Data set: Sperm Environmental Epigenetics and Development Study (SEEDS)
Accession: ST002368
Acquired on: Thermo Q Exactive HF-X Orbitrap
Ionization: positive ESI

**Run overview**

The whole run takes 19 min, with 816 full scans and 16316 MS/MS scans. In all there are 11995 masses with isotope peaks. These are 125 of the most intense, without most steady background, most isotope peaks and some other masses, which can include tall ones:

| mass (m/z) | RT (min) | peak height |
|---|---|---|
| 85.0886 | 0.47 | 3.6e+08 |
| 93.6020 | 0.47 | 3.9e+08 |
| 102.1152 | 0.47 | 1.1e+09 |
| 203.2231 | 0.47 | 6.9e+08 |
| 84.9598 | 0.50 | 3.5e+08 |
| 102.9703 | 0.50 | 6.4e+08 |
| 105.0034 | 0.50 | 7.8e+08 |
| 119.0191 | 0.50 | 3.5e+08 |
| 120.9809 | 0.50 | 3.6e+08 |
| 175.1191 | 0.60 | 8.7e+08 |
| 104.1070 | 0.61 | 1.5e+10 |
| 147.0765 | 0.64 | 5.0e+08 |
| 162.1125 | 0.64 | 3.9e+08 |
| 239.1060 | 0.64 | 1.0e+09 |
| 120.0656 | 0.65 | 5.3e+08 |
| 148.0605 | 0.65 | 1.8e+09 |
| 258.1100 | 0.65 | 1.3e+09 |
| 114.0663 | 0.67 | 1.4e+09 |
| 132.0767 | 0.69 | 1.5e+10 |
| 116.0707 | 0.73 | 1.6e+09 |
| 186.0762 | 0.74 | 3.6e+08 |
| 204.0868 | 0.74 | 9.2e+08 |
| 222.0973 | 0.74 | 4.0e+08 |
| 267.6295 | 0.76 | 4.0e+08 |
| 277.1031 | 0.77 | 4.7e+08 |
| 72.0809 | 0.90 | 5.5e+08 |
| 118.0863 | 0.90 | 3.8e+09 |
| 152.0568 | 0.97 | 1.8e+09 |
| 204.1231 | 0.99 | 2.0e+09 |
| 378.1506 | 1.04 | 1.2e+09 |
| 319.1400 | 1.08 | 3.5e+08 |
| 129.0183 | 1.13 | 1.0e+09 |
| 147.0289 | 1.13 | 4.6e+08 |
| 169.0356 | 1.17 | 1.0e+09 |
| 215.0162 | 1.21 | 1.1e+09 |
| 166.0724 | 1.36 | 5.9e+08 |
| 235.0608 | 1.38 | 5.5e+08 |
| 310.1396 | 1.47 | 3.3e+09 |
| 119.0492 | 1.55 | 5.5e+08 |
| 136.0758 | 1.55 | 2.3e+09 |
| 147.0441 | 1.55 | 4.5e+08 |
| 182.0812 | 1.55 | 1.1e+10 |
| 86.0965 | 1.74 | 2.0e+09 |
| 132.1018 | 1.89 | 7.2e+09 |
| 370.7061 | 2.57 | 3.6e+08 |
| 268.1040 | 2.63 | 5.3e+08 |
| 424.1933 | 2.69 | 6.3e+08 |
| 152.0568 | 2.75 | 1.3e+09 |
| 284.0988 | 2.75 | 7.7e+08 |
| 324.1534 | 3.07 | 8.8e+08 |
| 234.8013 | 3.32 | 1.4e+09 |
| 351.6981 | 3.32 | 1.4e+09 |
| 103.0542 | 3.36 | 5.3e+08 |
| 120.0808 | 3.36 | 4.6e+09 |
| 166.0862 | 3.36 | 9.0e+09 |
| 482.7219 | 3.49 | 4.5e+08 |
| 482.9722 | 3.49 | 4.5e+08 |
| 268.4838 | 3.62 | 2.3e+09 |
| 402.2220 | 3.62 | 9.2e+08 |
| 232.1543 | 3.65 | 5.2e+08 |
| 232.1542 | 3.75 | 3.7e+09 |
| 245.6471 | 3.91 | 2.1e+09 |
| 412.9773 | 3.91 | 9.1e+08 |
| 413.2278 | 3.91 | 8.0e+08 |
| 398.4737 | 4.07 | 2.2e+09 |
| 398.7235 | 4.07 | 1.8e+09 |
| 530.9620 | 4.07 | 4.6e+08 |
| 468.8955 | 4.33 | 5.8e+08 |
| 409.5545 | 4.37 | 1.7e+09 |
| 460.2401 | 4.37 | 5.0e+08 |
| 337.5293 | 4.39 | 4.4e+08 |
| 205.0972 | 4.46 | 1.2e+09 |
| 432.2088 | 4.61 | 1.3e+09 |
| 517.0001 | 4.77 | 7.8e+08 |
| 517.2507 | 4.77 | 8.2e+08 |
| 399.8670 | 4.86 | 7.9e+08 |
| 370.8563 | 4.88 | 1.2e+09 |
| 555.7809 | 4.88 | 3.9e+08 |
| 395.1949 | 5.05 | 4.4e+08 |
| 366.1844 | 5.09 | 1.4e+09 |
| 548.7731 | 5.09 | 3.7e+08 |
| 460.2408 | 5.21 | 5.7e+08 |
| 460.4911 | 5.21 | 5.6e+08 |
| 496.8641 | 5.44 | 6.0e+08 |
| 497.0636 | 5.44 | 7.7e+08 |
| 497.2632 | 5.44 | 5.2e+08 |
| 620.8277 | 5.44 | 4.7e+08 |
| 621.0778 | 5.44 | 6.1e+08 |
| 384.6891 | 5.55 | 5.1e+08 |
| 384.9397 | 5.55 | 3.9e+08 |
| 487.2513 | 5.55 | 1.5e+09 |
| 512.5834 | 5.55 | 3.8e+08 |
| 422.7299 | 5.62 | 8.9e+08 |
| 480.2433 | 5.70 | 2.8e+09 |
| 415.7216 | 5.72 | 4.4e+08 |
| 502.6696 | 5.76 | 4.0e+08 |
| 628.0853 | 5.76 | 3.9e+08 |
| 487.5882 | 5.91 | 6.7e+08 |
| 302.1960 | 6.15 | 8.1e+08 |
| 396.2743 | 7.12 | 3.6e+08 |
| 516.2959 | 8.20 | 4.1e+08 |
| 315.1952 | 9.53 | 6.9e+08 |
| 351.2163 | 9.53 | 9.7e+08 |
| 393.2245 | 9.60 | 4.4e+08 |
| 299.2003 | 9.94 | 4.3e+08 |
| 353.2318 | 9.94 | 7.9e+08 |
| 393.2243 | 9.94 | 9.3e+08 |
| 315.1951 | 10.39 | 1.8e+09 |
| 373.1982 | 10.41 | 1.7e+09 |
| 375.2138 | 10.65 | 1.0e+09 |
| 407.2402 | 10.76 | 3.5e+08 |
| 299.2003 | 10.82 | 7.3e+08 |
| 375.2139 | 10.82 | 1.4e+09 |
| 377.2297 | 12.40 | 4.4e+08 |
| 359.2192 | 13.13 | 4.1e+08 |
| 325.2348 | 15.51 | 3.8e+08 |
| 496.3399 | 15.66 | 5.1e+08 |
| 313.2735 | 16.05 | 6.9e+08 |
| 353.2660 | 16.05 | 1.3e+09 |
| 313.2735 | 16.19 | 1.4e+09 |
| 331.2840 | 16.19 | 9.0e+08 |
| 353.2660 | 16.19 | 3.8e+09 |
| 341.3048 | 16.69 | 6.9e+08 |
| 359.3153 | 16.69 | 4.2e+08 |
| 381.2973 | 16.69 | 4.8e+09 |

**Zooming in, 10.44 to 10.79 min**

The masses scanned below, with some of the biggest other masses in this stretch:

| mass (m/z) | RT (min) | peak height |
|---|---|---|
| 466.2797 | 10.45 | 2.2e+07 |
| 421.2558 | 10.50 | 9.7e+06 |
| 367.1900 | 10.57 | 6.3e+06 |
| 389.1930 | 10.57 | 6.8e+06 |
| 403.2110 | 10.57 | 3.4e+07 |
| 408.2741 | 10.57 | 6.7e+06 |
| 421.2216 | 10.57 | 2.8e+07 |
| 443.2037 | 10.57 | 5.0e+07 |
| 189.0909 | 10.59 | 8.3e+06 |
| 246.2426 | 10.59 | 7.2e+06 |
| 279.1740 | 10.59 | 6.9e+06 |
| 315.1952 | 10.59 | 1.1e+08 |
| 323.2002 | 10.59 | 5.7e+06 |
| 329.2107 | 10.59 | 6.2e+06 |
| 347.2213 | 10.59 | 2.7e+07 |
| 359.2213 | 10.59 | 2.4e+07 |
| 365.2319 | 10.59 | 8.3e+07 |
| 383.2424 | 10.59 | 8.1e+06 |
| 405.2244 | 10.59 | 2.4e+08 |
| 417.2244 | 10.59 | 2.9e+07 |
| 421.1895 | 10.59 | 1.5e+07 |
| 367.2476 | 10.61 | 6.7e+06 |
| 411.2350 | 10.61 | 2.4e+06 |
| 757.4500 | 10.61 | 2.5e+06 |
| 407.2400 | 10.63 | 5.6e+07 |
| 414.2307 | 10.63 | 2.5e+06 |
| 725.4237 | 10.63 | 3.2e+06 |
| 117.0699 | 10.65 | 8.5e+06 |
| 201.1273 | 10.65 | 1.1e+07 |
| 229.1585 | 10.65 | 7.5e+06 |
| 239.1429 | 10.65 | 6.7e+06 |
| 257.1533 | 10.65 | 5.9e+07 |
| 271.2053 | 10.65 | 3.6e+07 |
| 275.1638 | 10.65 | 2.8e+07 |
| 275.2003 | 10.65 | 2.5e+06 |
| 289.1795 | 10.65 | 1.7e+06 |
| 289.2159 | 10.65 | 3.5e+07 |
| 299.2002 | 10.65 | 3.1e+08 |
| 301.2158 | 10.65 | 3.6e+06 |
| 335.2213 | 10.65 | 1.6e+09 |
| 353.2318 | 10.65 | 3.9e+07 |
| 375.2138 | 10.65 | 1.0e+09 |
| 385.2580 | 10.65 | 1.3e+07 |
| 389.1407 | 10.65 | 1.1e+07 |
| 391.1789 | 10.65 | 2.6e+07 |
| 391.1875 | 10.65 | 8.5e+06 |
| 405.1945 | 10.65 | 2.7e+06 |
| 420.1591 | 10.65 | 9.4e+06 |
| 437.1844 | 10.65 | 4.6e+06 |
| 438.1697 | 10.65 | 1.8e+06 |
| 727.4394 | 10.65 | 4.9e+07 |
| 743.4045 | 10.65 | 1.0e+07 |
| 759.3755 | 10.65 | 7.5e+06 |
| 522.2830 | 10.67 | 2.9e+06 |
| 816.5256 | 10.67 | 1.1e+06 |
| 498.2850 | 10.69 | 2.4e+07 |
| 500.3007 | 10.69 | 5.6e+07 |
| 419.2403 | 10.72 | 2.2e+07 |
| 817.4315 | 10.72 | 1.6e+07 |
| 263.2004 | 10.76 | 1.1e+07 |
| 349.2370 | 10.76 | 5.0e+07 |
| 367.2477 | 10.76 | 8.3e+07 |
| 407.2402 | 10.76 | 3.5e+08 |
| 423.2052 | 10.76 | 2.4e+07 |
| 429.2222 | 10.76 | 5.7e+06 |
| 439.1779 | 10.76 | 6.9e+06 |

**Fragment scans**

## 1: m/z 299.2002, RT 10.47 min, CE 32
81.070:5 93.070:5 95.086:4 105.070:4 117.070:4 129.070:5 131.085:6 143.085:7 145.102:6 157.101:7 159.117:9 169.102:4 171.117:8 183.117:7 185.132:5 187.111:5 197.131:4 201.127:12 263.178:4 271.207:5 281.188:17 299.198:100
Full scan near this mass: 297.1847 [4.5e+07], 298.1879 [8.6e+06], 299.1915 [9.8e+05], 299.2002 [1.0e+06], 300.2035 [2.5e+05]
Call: By mass alone: 171.117 C13H15+, 169.102 C13H13+, 159.117 C12H15+, 157.101 C12H13+, 131.085 C10H11+, 129.070 C10H9+, 117.070 C9H9+, 105.070 C8H9+, 95.086 C7H11+, 93.070 C7H9+, 81.070 C6H9+. Formula: undetermined. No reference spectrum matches. The spectrum may be mixed.

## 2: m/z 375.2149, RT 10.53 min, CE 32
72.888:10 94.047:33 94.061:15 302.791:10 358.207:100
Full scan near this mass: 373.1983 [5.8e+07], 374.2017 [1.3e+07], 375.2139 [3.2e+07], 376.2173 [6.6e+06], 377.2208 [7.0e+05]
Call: Composition C20H32NaO5+; not identified further. A better scan would help confirm this. Some main peaks are unassigned, so the spectrum may be mixed.

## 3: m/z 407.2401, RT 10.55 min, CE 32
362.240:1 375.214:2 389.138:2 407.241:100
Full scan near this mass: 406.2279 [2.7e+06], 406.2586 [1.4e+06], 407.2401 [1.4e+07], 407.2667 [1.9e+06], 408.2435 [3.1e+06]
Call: Best ion formula, uncertain: C21H36NaO6+.

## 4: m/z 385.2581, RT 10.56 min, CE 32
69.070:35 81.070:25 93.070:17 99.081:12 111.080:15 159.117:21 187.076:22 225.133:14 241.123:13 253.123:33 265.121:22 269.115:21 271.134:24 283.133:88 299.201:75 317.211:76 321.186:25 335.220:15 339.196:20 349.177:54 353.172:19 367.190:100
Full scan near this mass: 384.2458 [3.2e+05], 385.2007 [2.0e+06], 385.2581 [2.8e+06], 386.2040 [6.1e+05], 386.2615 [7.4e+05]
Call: Best ion formula, uncertain: C21H37O6+. The call may need more than this one scan.

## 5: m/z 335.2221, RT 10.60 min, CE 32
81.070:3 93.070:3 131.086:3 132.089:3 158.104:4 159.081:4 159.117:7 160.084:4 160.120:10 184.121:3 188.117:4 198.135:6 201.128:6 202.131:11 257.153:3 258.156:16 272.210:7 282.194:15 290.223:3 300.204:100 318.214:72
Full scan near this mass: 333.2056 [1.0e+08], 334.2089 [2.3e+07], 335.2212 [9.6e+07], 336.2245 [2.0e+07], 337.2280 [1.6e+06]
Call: Best ion formula, uncertain: C20H31O4+. The call may need more than this one scan. Some main peaks are unassigned, so the spectrum may be mixed.

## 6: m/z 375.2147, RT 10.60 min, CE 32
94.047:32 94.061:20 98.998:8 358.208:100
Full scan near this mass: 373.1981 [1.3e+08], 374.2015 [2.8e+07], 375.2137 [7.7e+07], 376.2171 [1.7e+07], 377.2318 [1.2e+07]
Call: Composition C20H32NaO5+; not identified further. This ion alone may not settle the call. Some main peaks are unassigned, so the spectrum may be mixed.

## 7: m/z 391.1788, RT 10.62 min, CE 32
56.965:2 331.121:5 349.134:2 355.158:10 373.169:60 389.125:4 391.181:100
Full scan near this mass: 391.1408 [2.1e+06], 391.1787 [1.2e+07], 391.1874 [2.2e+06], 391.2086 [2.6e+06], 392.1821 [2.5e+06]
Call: Likely metal adduct ion. Confidence 0.50.

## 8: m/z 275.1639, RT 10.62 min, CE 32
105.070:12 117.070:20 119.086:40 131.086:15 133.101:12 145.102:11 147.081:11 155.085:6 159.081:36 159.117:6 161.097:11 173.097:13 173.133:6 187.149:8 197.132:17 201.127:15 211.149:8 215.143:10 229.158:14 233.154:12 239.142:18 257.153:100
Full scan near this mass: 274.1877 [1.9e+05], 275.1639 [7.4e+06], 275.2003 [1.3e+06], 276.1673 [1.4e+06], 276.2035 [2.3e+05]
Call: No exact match. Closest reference: parthenolide, C=C1C(=O)OC2C1CCC(C)=CCCC1(C)OC21 ([M+H]+ 249.1485), shifted by +26.0157 (+C2H2). That gives C17H22O3 ([M+H]+). Treat the relationship as a lead only.
Peak formulas, by exact mass:
- 257.153 C17H21O2+ (loss of H2O)
- 239.142 C17H19O+ (loss of 2 H2O)
- 229.158 C16H21O+ (loss of CH2O2)
- 215.143 C15H19O+ (loss of C2H4O2)
- 211.149 C16H19+ (loss of CH2O2 + H2O)
- 201.127 C14H17O+ (loss of C3H6O2)
- 197.132 C15H17+ (loss of C2H6O3)
- 173.133 C13H17+
- 173.097 C12H13O+
- 161.097 C11H13O+
- 159.117 C12H15+
- 159.081 C11H11O+
- 155.085 C12H11+
- 147.081 C10H11O+
- 145.102 C11H13+
- 133.101 C10H13+
- 131.086 C10H11+
- 119.086 C9H11+
- 117.070 C9H9+
- 105.070 C8H9+

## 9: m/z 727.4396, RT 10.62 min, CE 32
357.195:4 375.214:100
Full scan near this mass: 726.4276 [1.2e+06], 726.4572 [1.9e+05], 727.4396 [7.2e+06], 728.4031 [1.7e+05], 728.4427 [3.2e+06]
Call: Comes out with scan 2, and together they fit one molecule, C20H32O5, as [M+Na]+ there and [2M+Na]+ here. The ion is then C40H64NaO10+.
Peak formulas, by exact mass:
- 375.214 C20H32NaO5+

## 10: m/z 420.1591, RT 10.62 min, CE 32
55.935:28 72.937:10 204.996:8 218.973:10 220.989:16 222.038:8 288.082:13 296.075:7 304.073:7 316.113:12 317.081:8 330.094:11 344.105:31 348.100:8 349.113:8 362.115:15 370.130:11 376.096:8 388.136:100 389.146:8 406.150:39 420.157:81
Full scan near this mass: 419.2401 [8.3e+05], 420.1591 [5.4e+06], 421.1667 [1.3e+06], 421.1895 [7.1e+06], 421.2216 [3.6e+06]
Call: Reads as iron adduct ion (FeC18H35NO4Cl+). A better scan would help confirm this. Confidence 0.78.

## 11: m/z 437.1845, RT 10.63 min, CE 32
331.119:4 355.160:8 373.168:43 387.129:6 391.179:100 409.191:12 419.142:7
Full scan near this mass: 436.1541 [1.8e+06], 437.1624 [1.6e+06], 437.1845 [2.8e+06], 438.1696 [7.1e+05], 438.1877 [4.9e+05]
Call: Neutral losses: CH2O2 to 391.179, CH2O2 + H2O to 373.168. Formula: undetermined. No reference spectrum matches.

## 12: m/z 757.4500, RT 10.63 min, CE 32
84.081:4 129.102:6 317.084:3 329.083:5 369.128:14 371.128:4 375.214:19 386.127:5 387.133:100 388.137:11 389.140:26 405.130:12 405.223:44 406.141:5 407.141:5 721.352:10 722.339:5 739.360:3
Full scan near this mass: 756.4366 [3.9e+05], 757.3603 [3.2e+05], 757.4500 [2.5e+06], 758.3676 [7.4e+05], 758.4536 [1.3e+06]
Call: Best ion formula, uncertain: C41H66NaO11+.

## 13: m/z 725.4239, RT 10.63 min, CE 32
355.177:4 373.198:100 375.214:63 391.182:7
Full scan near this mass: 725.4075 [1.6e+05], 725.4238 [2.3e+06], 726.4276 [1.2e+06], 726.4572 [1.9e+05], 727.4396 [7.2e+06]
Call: Formula: undetermined. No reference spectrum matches.

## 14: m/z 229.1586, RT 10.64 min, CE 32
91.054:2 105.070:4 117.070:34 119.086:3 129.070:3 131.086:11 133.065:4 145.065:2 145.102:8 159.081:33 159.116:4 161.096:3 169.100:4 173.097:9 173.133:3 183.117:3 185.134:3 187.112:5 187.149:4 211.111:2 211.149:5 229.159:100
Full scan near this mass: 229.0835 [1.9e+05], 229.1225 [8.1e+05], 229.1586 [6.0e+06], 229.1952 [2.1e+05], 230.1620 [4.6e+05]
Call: Appears at about the same time as scan 8, which has this ion among its fragments, so it may be a piece broken off in the ion source. From this scan alone: Composition C16H21O+; not identified further. Confidence 0.99.
Peak formulas, by exact mass:
- 229.159 precursor
- 187.112 C13H15O+ (loss of C3H6)
- 185.134 C14H17+ (loss of C2H4O)
- 183.117 C14H15+ (loss of C2H6O)
- 173.133 C13H17+ (loss of C3H4O)
- 173.097 C12H13O+ (loss of C4H8)
- 169.100 C13H13+ (loss of C3H8O)
- 161.096 C11H13O+ (loss of C5H8)
- 159.116 C12H15+ (loss of C4H6O)
- 159.081 C11H11O+ (loss of C5H10)
- 145.102 C11H13+ (loss of C5H8O)
- 145.065 C10H9O+ (loss of C6H12)
- 133.065 C9H9O+ (loss of C7H12)
- 131.086 C10H11+ (loss of C6H10O)
- 129.070 C10H9+
- 119.086 C9H11+
- 117.070 C9H9+
- 105.070 C8H9+
- 91.054 C7H7+

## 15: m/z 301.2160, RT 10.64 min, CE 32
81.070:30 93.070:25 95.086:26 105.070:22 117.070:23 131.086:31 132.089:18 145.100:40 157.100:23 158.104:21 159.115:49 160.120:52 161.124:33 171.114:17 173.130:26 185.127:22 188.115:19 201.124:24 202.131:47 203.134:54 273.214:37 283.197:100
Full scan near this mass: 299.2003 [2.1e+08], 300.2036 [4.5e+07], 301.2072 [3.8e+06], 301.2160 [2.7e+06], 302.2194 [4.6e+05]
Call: By mass alone: 131.086 C10H11+, 117.070 C9H9+, 105.070 C8H9+, 95.086 C7H11+, 93.070 C7H9+, 81.070 C6H9+. Formula: undetermined. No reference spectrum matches. The spectrum may be mixed.

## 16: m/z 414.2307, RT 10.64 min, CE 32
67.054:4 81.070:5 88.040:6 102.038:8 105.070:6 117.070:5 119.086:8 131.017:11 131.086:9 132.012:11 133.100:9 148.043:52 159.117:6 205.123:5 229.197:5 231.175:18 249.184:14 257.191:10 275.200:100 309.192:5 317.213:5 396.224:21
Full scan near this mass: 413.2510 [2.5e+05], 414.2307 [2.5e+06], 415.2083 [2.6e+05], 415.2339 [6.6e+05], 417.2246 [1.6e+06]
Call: C21H36NO5S+; most likely C21H35NO5S as [M+H]+. No structure assigned. Confidence 0.93.
Peak formulas, by exact mass:
- 275.200 C18H27O2+
- 257.191 C18H25O+
- 231.175 C16H23O+
- 205.123 C13H17O2+
- 159.117 C12H15+
- 148.043 C5H10NO2S+
- 133.100 C10H13+
- 132.012 C4H6NO2S+
- 131.086 C10H11+
- 131.017 C5H7O2S+
- 119.086 C9H11+
- 117.070 C9H9+
- 105.070 C8H9+
- 102.038 C4H8NS+
- 88.040 C3H6NO2+
- 81.070 C6H9+
- 67.054 C5H7+

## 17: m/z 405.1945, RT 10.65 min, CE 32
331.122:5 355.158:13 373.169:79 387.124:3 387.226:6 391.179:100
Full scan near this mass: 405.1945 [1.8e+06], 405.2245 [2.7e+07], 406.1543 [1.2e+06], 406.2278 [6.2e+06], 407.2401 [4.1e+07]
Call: Neutral losses: CH4O to 373.169. Ranked ion formulas (unconfirmed): C19H33O7S+, score 0.35. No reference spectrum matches. The spectrum may be mixed.

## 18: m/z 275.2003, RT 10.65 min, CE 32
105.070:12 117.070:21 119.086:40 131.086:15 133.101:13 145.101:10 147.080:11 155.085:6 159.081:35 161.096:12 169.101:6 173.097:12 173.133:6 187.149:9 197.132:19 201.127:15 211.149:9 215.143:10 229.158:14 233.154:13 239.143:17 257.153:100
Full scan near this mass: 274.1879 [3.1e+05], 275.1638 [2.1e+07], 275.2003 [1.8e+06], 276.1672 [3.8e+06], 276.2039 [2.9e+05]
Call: Elutes with scan 16, which has this ion among its fragments, so it may be a piece broken off in the ion source. From this scan alone: Composition C18H27O2+; not identified further. Confidence 1.00. The spectrum may be mixed.
Peak formulas, by exact mass:
- 233.154 C15H21O2+ (loss of C3H6)
- 229.158 C16H21O+ (loss of C2H6O)
- 215.143 C15H19O+ (loss of C3H8O)
- 211.149 C16H19+
- 201.127 C14H17O+ (loss of C4H10O)
- 197.132 C15H17+
- 187.149 C14H19+ (loss of C4H8O2)
- 173.133 C13H17+
- 173.097 C12H13O+
- 161.096 C11H13O+
- 159.081 C11H11O+
- 147.080 C10H11O+
- 145.101 C11H13+
- 133.101 C10H13+
- 131.086 C10H11+
- 119.086 C9H11+
- 117.070 C9H9+
- 105.070 C8H9+

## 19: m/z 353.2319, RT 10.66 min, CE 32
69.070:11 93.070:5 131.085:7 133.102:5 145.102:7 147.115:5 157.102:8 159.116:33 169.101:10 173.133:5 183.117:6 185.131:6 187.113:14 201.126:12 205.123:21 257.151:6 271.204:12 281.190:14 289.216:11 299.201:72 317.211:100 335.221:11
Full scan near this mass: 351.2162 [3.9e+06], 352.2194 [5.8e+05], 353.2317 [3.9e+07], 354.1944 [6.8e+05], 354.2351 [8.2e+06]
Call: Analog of 13,14-dihydro-15-keto Prostaglandin E1 (CCCCCC(=O)CCC1C(O)CC(=O)C1CCCCCCC(=O)O); mass difference -2.0157, -H2. That gives C20H32O5 ([M+H]+). The formula is firmer than the structure.
Peak formulas, by exact mass:
- 317.211 C20H29O3+ (loss of 2 H2O)
- 299.201 C20H27O2+ (loss of 3 H2O)
- 289.216 C19H29O2+ (loss of CH2O2 + H2O)
- 281.190 C20H25O+
- 183.117 C14H15+
- 173.133 C13H17+
- 169.101 C13H13+
- 159.116 C12H15+
- 157.102 C12H13+
- 145.102 C11H13+
- 133.102 C10H13+
- 131.085 C10H11+
- 93.070 C7H9+
- 69.070 C5H9+

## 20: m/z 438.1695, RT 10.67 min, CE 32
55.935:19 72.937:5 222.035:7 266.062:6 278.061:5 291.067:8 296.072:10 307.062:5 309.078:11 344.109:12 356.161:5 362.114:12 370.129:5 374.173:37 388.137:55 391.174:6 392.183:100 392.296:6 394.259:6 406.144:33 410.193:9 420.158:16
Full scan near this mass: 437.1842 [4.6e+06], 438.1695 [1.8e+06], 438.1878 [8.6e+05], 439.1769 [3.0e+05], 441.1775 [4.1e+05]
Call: Neutral losses: H2O to 420.158, CH4O to 406.144. Formula: undetermined. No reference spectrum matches.

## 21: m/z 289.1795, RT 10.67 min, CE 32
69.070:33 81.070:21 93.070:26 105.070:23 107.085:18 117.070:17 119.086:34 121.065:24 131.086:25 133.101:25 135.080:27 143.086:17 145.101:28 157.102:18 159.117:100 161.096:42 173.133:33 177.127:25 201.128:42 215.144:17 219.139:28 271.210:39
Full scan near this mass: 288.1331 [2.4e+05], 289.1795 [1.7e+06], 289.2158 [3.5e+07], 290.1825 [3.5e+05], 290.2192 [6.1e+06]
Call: Composition C18H25O3+; not identified further. Confidence 0.99.
Peak formulas, by exact mass:
- 219.139 C14H19O2+ (loss of C4H6O)
- 215.144 C15H19O+ (loss of C3H6O2)
- 201.128 C14H17O+ (loss of C4H8O2)
- 177.127 C12H17O+
- 173.133 C13H17+
- 161.096 C11H13O+
- 159.117 C12H15+
- 157.102 C12H13+
- 145.101 C11H13+
- 143.086 C11H11+
- 135.080 C9H11O+
- 133.101 C10H13+
- 131.086 C10H11+
- 121.065 C8H9O+
- 119.086 C9H11+
- 117.070 C9H9+
- 105.070 C8H9+
- 93.070 C7H9+
- 81.070 C6H9+
- 69.070 C5H9+

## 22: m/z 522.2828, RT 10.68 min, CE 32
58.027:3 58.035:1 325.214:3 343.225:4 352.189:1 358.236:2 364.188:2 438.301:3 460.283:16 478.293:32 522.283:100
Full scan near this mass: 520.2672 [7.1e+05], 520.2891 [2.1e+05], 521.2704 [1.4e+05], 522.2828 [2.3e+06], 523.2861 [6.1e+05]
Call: Best ion formula, uncertain: C29H41NNaO6+. Confidence 0.58.
Peak formulas, by exact mass:
- 522.283 precursor
- 478.293 C28H41NNaO4+ (loss of CO2)
- 460.283 C28H39NNaO3+ (loss of CH2O3)
- 438.301 C28H40NO3+ (loss of CHNaO3)
- 364.188 C21H27NNaO3+
- 358.236 C20H33NNaO3+
- 343.225 C20H32NaO3+
- 325.214 C20H30NaO2+

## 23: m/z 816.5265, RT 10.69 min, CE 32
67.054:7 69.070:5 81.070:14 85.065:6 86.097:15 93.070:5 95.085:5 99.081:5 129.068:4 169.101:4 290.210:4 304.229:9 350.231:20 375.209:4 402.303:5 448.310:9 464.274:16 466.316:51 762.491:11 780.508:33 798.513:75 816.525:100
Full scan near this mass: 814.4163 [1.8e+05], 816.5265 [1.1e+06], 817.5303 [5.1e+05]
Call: Neutral losses: 2 H2O to 780.508. By mass alone: 169.101 C13H13+, 99.081 C6H11O+, 95.085 C7H11+, 93.070 C7H9+, 86.097 C5H12N+, 85.065 C5H9O+, 81.070 C6H9+, 69.070 C5H9+, 67.054 C5H7+. Often a marker: 86.097 (leucine or isoleucine immonium); isomers are possible. Formula: undetermined. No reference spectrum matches.

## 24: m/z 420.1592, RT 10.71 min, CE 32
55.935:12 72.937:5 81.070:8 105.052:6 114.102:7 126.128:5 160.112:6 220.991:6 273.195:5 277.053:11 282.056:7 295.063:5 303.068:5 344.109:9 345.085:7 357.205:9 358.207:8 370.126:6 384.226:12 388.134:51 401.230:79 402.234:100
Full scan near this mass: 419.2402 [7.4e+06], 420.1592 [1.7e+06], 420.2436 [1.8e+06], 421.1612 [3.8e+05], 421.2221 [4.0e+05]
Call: Reads as iron adduct ion (FeC18H35NO4Cl+). A better scan would help confirm this. Confidence 0.78. The spectrum may be mixed.

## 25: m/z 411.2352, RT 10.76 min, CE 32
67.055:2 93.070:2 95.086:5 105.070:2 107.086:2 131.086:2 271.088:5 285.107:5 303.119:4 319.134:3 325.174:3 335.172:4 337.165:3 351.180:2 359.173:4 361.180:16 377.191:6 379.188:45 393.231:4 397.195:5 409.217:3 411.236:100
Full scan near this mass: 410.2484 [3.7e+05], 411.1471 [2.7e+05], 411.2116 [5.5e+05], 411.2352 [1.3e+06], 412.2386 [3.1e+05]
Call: Best ion formula, uncertain: C20H36NaO7+. The call may need more than this one scan. The spectrum may be mixed.

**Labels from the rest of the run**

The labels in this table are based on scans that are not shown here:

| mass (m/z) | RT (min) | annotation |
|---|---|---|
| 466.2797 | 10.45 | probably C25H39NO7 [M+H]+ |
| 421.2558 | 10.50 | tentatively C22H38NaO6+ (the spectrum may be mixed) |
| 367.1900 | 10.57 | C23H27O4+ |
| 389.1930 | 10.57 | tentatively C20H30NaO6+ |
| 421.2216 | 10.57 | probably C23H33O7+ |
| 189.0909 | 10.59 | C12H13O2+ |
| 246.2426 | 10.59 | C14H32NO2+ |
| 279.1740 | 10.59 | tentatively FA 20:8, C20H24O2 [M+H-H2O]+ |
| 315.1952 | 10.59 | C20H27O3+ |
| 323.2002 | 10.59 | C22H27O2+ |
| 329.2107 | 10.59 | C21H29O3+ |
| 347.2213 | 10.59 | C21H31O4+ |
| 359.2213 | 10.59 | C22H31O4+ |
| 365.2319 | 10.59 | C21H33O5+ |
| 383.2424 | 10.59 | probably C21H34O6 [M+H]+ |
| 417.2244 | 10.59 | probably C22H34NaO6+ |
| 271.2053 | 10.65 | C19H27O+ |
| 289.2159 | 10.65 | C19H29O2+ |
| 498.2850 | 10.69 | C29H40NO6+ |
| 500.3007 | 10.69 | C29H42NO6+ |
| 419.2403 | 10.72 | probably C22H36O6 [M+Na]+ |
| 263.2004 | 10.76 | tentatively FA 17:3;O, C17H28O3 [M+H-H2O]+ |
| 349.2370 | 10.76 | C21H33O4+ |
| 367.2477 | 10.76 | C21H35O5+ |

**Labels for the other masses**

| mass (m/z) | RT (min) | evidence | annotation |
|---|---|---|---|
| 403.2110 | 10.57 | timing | probably [M+H-H2O]+ of the molecule that gives 421.2216 (C23H32O7) |
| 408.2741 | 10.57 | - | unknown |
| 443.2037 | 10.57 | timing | probably [M+Na]+ of the molecule that gives 421.2216 (C23H32O7) |
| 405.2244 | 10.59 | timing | probably [M+Na]+ of the molecule that gives 383.2424 (C21H34O6) |
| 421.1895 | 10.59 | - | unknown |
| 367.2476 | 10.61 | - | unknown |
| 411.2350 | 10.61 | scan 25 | tentatively C20H36NaO7+ (the spectrum may be mixed) |
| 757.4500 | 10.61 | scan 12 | tentatively C41H66NaO11+ |
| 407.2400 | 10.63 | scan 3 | tentatively C21H36NaO6+ |
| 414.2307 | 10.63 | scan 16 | probably C21H35NO5S [M+H]+ |
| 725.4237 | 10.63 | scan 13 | unknown |
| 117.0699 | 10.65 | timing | probably an in-source fragment of the molecule that gives 275.1638 (C17H22O3) |
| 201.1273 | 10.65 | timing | probably an in-source fragment of the molecule that gives 275.1638 (C17H22O3) |
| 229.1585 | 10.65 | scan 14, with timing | C16H21O+, probably an in-source fragment of the molecule that gives 275.1638 (C17H22O3) |
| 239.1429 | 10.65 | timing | probably [M+H-2H2O]+ of the molecule that gives 275.1638 (C17H22O3) |
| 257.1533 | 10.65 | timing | probably [M+H-H2O]+ of the molecule that gives 275.1638 (C17H22O3) |
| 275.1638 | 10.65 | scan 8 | probably C17H22O3 [M+H]+ |
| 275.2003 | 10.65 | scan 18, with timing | C18H27O2+, probably an in-source fragment of the molecule that gives 414.2307 (C21H35NO5S) |
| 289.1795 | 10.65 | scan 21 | C18H25O3+ |
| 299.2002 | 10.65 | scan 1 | unknown |
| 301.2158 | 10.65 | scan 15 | unknown |
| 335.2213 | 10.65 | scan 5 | tentatively C20H31O4+ (the spectrum may be mixed) |
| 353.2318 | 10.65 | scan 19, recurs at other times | probably C20H32O5 [M+H]+ (perhaps background, or a peak's tail) |
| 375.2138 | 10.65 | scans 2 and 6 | probably C20H32NaO5+ (the spectrum may be mixed), which with 391.1875 and 727.4394 fits [M+Na]+ of C20H32O5 |
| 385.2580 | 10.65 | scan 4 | tentatively C21H37O6+ |
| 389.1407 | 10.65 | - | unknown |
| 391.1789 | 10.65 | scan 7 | probably a metal adduct ion |
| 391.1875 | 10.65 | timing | probably [M+K]+ of the molecule that gives 375.2138 (C20H32O5) |
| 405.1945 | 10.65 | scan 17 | unknown |
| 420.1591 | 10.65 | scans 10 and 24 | probably an iron adduct ion |
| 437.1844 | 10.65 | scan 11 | unknown |
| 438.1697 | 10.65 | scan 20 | unknown |
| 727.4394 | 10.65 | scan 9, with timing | probably [2M+Na]+ of the molecule that gives 375.2138 (C20H32O5) |
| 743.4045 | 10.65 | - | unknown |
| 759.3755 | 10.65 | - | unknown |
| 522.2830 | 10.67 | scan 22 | tentatively C29H41NNaO6+ |
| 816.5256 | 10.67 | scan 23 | unknown |
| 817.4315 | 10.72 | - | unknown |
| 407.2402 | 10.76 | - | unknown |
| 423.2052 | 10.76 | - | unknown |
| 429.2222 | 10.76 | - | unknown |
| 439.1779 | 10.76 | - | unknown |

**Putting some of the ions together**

- At 10.57 min, 3 masses probably come from one molecule, C23H32O7: 421.2216 [M+H]+, 443.2037 [M+Na]+ and 403.2110 [M+H-H2O]+.
- At 10.59 min, 2 masses probably come from one molecule, C21H34O6: 383.2424 [M+H]+ and 405.2244 [M+Na]+.
- At 10.63 min, 2 masses probably come from one molecule, C21H35NO5S: 414.2307 [M+H]+ and 275.2003 fragment.
- At 10.65 min, 6 masses probably come from one molecule, C17H22O3: 275.1638 [M+H]+, 257.1533 [M+H-H2O]+, 239.1429 [M+H-2H2O]+, 117.0699 fragment, 201.1273 fragment and 229.1585 fragment.
- At 10.65 min, 3 masses probably come from one molecule, C20H32O5: 375.2138 [M+Na]+, 391.1875 [M+K]+ and 727.4394 [2M+Na]+.